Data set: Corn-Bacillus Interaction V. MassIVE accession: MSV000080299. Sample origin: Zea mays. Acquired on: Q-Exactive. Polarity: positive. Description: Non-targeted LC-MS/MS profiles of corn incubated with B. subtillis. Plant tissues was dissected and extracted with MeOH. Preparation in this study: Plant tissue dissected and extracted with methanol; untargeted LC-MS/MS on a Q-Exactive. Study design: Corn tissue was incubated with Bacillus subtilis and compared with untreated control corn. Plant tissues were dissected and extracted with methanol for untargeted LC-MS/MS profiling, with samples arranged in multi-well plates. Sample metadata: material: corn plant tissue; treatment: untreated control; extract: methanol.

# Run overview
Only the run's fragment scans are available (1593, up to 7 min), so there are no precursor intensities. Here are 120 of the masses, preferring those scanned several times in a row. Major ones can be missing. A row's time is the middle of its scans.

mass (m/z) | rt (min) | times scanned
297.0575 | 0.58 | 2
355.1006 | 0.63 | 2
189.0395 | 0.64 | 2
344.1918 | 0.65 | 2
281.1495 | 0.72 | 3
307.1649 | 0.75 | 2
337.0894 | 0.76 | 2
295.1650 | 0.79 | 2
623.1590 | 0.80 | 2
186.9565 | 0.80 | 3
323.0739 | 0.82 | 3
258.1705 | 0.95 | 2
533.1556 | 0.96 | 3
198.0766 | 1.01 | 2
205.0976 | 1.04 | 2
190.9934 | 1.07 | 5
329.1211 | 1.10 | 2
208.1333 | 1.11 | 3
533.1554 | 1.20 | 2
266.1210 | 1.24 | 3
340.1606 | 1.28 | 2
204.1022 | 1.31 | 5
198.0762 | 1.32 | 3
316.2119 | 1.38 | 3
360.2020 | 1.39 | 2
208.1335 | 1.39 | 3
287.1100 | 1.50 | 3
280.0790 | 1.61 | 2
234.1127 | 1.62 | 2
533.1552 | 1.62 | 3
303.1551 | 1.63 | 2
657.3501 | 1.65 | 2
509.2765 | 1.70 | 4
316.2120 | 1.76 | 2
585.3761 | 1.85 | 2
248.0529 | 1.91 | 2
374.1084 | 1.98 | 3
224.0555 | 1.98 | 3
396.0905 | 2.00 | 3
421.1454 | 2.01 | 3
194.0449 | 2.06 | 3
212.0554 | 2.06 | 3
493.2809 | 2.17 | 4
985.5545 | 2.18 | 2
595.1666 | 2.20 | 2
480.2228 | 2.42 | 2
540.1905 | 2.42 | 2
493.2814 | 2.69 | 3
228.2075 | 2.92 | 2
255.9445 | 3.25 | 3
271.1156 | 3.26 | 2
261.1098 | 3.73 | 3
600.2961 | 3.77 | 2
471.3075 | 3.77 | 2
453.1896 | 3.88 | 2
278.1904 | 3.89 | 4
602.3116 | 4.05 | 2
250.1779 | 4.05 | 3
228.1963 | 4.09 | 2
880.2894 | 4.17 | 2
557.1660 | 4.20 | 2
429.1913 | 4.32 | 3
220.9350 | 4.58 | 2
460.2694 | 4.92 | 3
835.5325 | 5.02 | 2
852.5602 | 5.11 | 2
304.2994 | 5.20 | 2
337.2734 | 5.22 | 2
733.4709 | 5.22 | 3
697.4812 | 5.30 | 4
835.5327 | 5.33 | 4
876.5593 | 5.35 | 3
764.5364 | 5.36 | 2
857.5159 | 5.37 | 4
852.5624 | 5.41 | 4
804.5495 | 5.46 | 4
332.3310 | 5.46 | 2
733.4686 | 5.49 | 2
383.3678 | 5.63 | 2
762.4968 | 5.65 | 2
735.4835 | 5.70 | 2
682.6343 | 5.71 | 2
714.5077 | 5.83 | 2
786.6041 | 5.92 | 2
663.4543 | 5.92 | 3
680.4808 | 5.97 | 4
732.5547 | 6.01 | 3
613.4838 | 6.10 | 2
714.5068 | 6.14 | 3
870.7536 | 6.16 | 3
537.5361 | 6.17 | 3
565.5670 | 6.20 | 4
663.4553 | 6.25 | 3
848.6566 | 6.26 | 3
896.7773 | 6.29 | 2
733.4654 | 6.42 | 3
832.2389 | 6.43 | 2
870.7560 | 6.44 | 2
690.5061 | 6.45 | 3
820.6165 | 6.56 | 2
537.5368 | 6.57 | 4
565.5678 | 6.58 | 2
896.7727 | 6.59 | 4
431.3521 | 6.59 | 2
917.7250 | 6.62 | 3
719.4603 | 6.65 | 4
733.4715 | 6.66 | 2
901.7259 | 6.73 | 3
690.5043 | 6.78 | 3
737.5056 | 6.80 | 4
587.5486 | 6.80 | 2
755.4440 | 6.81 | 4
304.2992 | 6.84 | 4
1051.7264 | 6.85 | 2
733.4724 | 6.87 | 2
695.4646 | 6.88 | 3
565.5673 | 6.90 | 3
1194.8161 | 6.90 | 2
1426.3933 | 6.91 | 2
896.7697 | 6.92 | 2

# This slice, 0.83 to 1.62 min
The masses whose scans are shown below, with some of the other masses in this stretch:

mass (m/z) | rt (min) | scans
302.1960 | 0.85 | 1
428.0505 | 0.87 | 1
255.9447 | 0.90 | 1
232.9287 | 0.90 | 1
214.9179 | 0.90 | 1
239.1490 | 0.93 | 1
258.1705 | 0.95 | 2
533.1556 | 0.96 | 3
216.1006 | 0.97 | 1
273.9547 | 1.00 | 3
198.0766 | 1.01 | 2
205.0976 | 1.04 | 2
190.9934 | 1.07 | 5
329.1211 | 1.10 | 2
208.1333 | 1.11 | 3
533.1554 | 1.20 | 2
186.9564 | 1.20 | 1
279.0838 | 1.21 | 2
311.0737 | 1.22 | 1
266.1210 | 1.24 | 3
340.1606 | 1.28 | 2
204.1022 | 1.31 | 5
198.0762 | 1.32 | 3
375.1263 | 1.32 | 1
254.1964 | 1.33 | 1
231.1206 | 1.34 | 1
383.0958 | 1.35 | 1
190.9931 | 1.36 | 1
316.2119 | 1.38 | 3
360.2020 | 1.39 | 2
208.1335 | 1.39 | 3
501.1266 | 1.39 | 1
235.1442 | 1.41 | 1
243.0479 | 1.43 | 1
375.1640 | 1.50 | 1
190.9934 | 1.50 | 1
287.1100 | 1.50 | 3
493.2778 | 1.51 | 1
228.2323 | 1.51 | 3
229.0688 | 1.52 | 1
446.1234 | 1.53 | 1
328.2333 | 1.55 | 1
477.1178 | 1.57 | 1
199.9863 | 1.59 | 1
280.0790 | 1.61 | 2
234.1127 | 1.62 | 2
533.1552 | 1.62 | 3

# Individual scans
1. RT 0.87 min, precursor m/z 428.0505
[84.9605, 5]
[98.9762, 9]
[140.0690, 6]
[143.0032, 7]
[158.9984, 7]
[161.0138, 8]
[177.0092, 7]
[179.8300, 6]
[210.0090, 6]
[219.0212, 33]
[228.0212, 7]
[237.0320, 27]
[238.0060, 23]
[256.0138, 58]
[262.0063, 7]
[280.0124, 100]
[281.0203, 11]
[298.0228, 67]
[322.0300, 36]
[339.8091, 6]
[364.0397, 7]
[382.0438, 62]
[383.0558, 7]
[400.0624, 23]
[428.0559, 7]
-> Likely metal adduct ion.

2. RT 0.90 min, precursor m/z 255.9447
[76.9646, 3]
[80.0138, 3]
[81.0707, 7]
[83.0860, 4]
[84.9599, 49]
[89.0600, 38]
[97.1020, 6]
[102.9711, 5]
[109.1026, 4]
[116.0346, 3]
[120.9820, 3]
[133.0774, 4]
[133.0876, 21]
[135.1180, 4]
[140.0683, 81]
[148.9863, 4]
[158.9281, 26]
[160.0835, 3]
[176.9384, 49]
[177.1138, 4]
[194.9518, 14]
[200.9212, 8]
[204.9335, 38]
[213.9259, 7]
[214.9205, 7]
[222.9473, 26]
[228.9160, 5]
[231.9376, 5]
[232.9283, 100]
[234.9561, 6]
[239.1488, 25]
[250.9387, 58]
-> Likely inorganic or metal-containing ion.

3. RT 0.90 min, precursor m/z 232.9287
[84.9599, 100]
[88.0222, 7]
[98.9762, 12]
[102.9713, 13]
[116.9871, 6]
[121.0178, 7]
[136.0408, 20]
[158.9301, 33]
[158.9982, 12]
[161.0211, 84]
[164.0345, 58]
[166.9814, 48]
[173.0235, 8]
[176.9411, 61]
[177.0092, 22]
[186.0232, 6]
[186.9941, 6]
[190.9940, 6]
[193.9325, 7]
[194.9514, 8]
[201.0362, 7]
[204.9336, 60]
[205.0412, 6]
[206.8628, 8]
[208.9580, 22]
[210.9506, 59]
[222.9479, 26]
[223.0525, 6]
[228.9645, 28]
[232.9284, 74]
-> Likely inorganic or metal-containing ion. This scan alone may not settle the call.

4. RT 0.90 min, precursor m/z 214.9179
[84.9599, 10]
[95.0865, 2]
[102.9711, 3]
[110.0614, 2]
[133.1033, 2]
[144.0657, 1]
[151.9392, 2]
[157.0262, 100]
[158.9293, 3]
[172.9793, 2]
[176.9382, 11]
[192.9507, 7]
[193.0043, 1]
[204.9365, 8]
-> Likely inorganic or metal-containing ion.

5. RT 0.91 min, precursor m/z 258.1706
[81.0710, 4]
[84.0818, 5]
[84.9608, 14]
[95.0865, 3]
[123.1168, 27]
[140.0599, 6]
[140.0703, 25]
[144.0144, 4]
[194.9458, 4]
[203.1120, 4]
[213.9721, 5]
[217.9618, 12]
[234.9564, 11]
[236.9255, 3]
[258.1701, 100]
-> Composition C13H24NO4+; not identified further. This scan alone may not settle the call.

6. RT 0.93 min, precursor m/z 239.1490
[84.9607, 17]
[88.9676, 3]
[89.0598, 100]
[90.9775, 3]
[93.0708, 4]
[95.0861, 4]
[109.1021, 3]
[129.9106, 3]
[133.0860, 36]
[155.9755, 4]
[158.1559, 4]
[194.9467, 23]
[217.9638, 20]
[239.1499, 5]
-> [M+H]+ of C10H22O6, probably pentaethylene glycol, OCCOCCOCCOCCOCCO. Likely class: Organooxygen compounds.
Fragment ions:
  239.1499: C10H23O6+ (precursor)
  133.0860: C6H13O3+
  95.0861: C7H11+
  89.0598: C4H9O2+
Possible structures for C10H22O6 [M+H]+ (probability):
  pentaethylene glycol, OCCOCCOCCOCCOCCO 75%
  not listed 25%

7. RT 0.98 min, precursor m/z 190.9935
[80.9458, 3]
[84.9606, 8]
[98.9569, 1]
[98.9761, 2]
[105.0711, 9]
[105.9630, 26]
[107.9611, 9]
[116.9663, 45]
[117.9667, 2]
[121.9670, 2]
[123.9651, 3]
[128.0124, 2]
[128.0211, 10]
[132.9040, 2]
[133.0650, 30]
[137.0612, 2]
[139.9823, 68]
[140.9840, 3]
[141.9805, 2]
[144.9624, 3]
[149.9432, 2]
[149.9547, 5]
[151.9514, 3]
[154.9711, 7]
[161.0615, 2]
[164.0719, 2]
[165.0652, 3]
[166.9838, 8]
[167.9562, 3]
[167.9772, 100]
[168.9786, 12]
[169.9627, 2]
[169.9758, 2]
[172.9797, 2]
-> Likely inorganic or metal-containing ion.

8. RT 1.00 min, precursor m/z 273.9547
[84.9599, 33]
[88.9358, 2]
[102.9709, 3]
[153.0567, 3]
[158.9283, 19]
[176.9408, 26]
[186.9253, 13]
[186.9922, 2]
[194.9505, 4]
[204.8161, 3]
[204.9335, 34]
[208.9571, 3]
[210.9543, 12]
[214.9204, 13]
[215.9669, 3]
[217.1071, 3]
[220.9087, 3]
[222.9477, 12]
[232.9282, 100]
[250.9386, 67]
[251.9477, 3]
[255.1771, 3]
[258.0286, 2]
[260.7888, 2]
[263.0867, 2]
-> Likely inorganic or metal-containing ion.

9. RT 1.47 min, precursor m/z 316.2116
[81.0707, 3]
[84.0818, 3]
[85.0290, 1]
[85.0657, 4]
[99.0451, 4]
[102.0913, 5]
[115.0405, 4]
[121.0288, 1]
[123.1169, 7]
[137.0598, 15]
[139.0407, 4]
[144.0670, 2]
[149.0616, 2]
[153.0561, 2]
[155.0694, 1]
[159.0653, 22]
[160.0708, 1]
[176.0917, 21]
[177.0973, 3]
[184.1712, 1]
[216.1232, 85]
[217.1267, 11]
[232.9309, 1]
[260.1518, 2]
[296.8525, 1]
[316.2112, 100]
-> [M+H]+ of C16H29NO5; best candidate, uncertain: COC(=O)CCC(=O)OCCN1C(C)(C)CC(O)CC1(C)C.
Fragment ions:
  316.2112: C16H30NO5+ (precursor)
  216.1232: C10H18NO4+
  176.0917: C7H14NO4+
  159.0653: C7H11O4+
  137.0598: C8H9O2+
  123.1169: C9H15+
  102.0913: C5H12NO+
  99.0451: C5H7O2+
  85.0657: C5H9O+
  84.0818: C5H10N+
Possible structures for C16H29NO5 [M+H]+ (probability):
  COC(=O)CCC(=O)OCCN1C(C)(C)CC(O)CC1(C)C 64%
  C=C(CC(=O)OC)OOCCN1C(C)(C)CC(O)CC1(C)C 6%
  COC(=O)CCC(=O)OCCN1C(C)(C)CCC(O)C1(C)C 3%
  not listed 27%

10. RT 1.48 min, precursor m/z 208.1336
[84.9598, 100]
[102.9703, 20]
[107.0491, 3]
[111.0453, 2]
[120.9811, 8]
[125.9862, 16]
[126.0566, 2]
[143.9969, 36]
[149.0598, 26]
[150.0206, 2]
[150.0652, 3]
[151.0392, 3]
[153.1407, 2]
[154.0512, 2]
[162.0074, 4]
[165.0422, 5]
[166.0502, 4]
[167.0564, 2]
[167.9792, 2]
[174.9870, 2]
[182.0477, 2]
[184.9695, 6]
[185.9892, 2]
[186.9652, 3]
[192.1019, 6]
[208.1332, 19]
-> Ion formula probably C12H18NO2+. Some main peaks are unassigned, so the spectrum may be mixed.

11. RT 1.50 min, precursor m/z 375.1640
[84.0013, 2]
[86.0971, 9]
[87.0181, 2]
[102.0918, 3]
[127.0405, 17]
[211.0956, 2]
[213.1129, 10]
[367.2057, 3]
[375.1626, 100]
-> By mass alone: 102.0918 C5H12NO+, 86.0971 C5H12N+.

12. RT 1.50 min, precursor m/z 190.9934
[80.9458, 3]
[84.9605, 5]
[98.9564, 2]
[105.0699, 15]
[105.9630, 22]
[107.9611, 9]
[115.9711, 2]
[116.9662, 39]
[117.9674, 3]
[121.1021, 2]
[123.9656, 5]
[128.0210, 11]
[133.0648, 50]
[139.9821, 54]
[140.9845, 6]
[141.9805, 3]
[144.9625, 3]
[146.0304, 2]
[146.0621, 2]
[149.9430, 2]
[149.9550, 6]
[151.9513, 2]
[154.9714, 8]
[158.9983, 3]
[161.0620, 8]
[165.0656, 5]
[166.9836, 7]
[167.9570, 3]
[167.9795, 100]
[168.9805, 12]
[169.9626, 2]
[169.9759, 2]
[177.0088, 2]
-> Likely inorganic or metal-containing ion.

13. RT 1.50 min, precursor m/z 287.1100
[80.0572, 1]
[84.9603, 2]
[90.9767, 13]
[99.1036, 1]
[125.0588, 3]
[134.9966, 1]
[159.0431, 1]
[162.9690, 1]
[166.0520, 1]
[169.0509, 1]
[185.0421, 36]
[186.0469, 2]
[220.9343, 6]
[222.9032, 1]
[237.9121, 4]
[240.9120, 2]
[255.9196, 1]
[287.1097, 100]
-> Likely formula C11H20O7 ([M+Na]+, ion C11H20NaO7+). This scan alone may not settle the call.
Fragment ions:
  287.1097: C11H20NaO7+ (precursor)
  185.0421: C6H10NaO5+

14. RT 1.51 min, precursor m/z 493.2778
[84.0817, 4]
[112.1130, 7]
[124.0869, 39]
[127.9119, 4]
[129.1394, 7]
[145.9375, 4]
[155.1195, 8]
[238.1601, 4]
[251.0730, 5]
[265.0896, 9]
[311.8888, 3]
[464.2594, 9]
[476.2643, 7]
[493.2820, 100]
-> By mass alone: 129.1394 C7H17N2+, 124.0869 C6H10N3+, 112.1130 C7H14N+, 84.0817 C5H10N+.

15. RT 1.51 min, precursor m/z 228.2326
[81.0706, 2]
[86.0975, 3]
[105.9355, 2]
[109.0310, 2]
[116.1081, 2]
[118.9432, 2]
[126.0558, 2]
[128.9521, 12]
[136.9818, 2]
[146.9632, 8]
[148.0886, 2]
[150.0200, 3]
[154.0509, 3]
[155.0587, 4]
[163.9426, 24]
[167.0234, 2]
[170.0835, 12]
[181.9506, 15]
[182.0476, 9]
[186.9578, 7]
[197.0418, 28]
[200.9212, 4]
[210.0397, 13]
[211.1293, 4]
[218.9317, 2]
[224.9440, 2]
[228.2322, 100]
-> Ion formula probably C14H30NO+. This scan alone may not settle the call.

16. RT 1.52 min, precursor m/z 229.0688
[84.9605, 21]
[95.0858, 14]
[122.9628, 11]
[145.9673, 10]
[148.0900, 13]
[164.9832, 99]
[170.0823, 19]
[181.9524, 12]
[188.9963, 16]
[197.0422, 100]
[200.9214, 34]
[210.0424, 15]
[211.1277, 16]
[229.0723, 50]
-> Precursor loses CH4O to 197.0422.

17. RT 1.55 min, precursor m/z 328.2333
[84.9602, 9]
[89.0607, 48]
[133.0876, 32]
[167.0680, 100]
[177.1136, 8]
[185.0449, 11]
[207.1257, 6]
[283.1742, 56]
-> Ion formula probably C14H34NO7+.

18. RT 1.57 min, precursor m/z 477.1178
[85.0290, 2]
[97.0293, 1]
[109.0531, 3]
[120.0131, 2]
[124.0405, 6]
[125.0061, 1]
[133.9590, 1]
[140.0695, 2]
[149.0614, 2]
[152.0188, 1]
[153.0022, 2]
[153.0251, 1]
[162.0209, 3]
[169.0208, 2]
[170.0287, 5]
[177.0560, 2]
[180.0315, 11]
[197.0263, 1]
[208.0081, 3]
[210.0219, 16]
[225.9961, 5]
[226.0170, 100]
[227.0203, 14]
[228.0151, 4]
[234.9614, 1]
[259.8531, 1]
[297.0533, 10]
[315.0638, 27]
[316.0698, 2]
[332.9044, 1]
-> Likely formula C18H24N2O11S ([M+H]+, ion C18H25N2O11S+).
Fragment ions:
  315.0638: C12H15N2O6S+
  297.0533: C12H13N2O5S+
  228.0151: C8H6NO7+
  226.0170: C9H8NO4S+
  210.0219: C9H8NO3S+
  170.0287: C3H8NO7+

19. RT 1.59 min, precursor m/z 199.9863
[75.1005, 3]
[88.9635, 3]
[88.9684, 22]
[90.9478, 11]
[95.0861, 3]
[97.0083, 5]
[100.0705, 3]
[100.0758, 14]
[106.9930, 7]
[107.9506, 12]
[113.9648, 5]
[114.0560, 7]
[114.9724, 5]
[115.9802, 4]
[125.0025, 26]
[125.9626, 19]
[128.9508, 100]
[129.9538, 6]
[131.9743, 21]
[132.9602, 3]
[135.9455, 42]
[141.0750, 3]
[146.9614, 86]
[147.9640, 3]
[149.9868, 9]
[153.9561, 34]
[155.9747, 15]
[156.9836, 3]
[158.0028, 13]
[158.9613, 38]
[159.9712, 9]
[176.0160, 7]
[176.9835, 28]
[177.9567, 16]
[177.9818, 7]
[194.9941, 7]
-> Likely inorganic or metal-containing ion.

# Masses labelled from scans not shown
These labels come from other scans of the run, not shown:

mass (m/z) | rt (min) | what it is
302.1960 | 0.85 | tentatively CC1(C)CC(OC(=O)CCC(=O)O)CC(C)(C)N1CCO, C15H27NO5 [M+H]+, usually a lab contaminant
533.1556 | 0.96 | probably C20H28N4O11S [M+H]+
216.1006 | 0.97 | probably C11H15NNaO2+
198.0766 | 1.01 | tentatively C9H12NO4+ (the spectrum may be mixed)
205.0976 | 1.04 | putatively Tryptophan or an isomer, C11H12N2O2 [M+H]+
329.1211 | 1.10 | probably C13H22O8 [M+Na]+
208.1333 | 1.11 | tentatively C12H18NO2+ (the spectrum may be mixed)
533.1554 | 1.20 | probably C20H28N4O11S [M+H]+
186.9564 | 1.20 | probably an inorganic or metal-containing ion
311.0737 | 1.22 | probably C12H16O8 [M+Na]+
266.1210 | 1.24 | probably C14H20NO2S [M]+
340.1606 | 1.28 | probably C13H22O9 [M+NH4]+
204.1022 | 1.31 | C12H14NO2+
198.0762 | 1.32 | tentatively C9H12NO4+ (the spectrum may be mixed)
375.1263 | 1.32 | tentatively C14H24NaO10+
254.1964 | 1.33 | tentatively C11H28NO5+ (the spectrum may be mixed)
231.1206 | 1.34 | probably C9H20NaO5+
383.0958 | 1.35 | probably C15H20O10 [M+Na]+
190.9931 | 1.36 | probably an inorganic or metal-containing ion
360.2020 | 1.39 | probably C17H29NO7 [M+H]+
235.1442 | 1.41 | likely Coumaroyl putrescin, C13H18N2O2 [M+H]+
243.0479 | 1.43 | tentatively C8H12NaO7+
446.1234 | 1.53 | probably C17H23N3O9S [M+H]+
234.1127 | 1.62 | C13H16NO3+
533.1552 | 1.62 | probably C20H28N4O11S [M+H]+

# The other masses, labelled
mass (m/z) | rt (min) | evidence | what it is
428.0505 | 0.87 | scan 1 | probably a metal adduct ion
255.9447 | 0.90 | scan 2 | probably an inorganic or metal-containing ion
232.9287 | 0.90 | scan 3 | probably an inorganic or metal-containing ion
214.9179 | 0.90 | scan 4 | probably an inorganic or metal-containing ion
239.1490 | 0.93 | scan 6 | likely pentaethylene glycol, C10H22O6 [M+H]+, usually a lab contaminant
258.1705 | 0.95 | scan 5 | probably C13H24NO4+
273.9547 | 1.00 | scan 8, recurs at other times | probably an inorganic or metal-containing ion (perhaps background, or a peak's tail)
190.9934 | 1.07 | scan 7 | probably an inorganic or metal-containing ion
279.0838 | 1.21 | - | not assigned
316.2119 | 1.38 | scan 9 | tentatively COC(=O)CCC(=O)OCCN1C(C)(C)CC(O)CC1(C)C, C16H29NO5 [M+H]+, usually a lab contaminant
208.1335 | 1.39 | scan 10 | tentatively C12H18NO2+ (the spectrum may be mixed)
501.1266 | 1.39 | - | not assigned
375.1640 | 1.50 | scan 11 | not assigned
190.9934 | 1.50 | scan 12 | probably an inorganic or metal-containing ion
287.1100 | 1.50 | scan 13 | probably C11H20O7 [M+Na]+
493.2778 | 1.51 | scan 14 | not assigned
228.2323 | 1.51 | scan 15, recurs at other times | tentatively C14H30NO+ (perhaps background, or a peak's tail)
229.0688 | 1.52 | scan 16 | not assigned
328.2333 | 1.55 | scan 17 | tentatively C14H34NO7+
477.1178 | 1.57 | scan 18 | probably C18H24N2O11S [M+H]+
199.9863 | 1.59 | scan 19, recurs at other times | probably an inorganic or metal-containing ion (perhaps background, or a peak's tail)
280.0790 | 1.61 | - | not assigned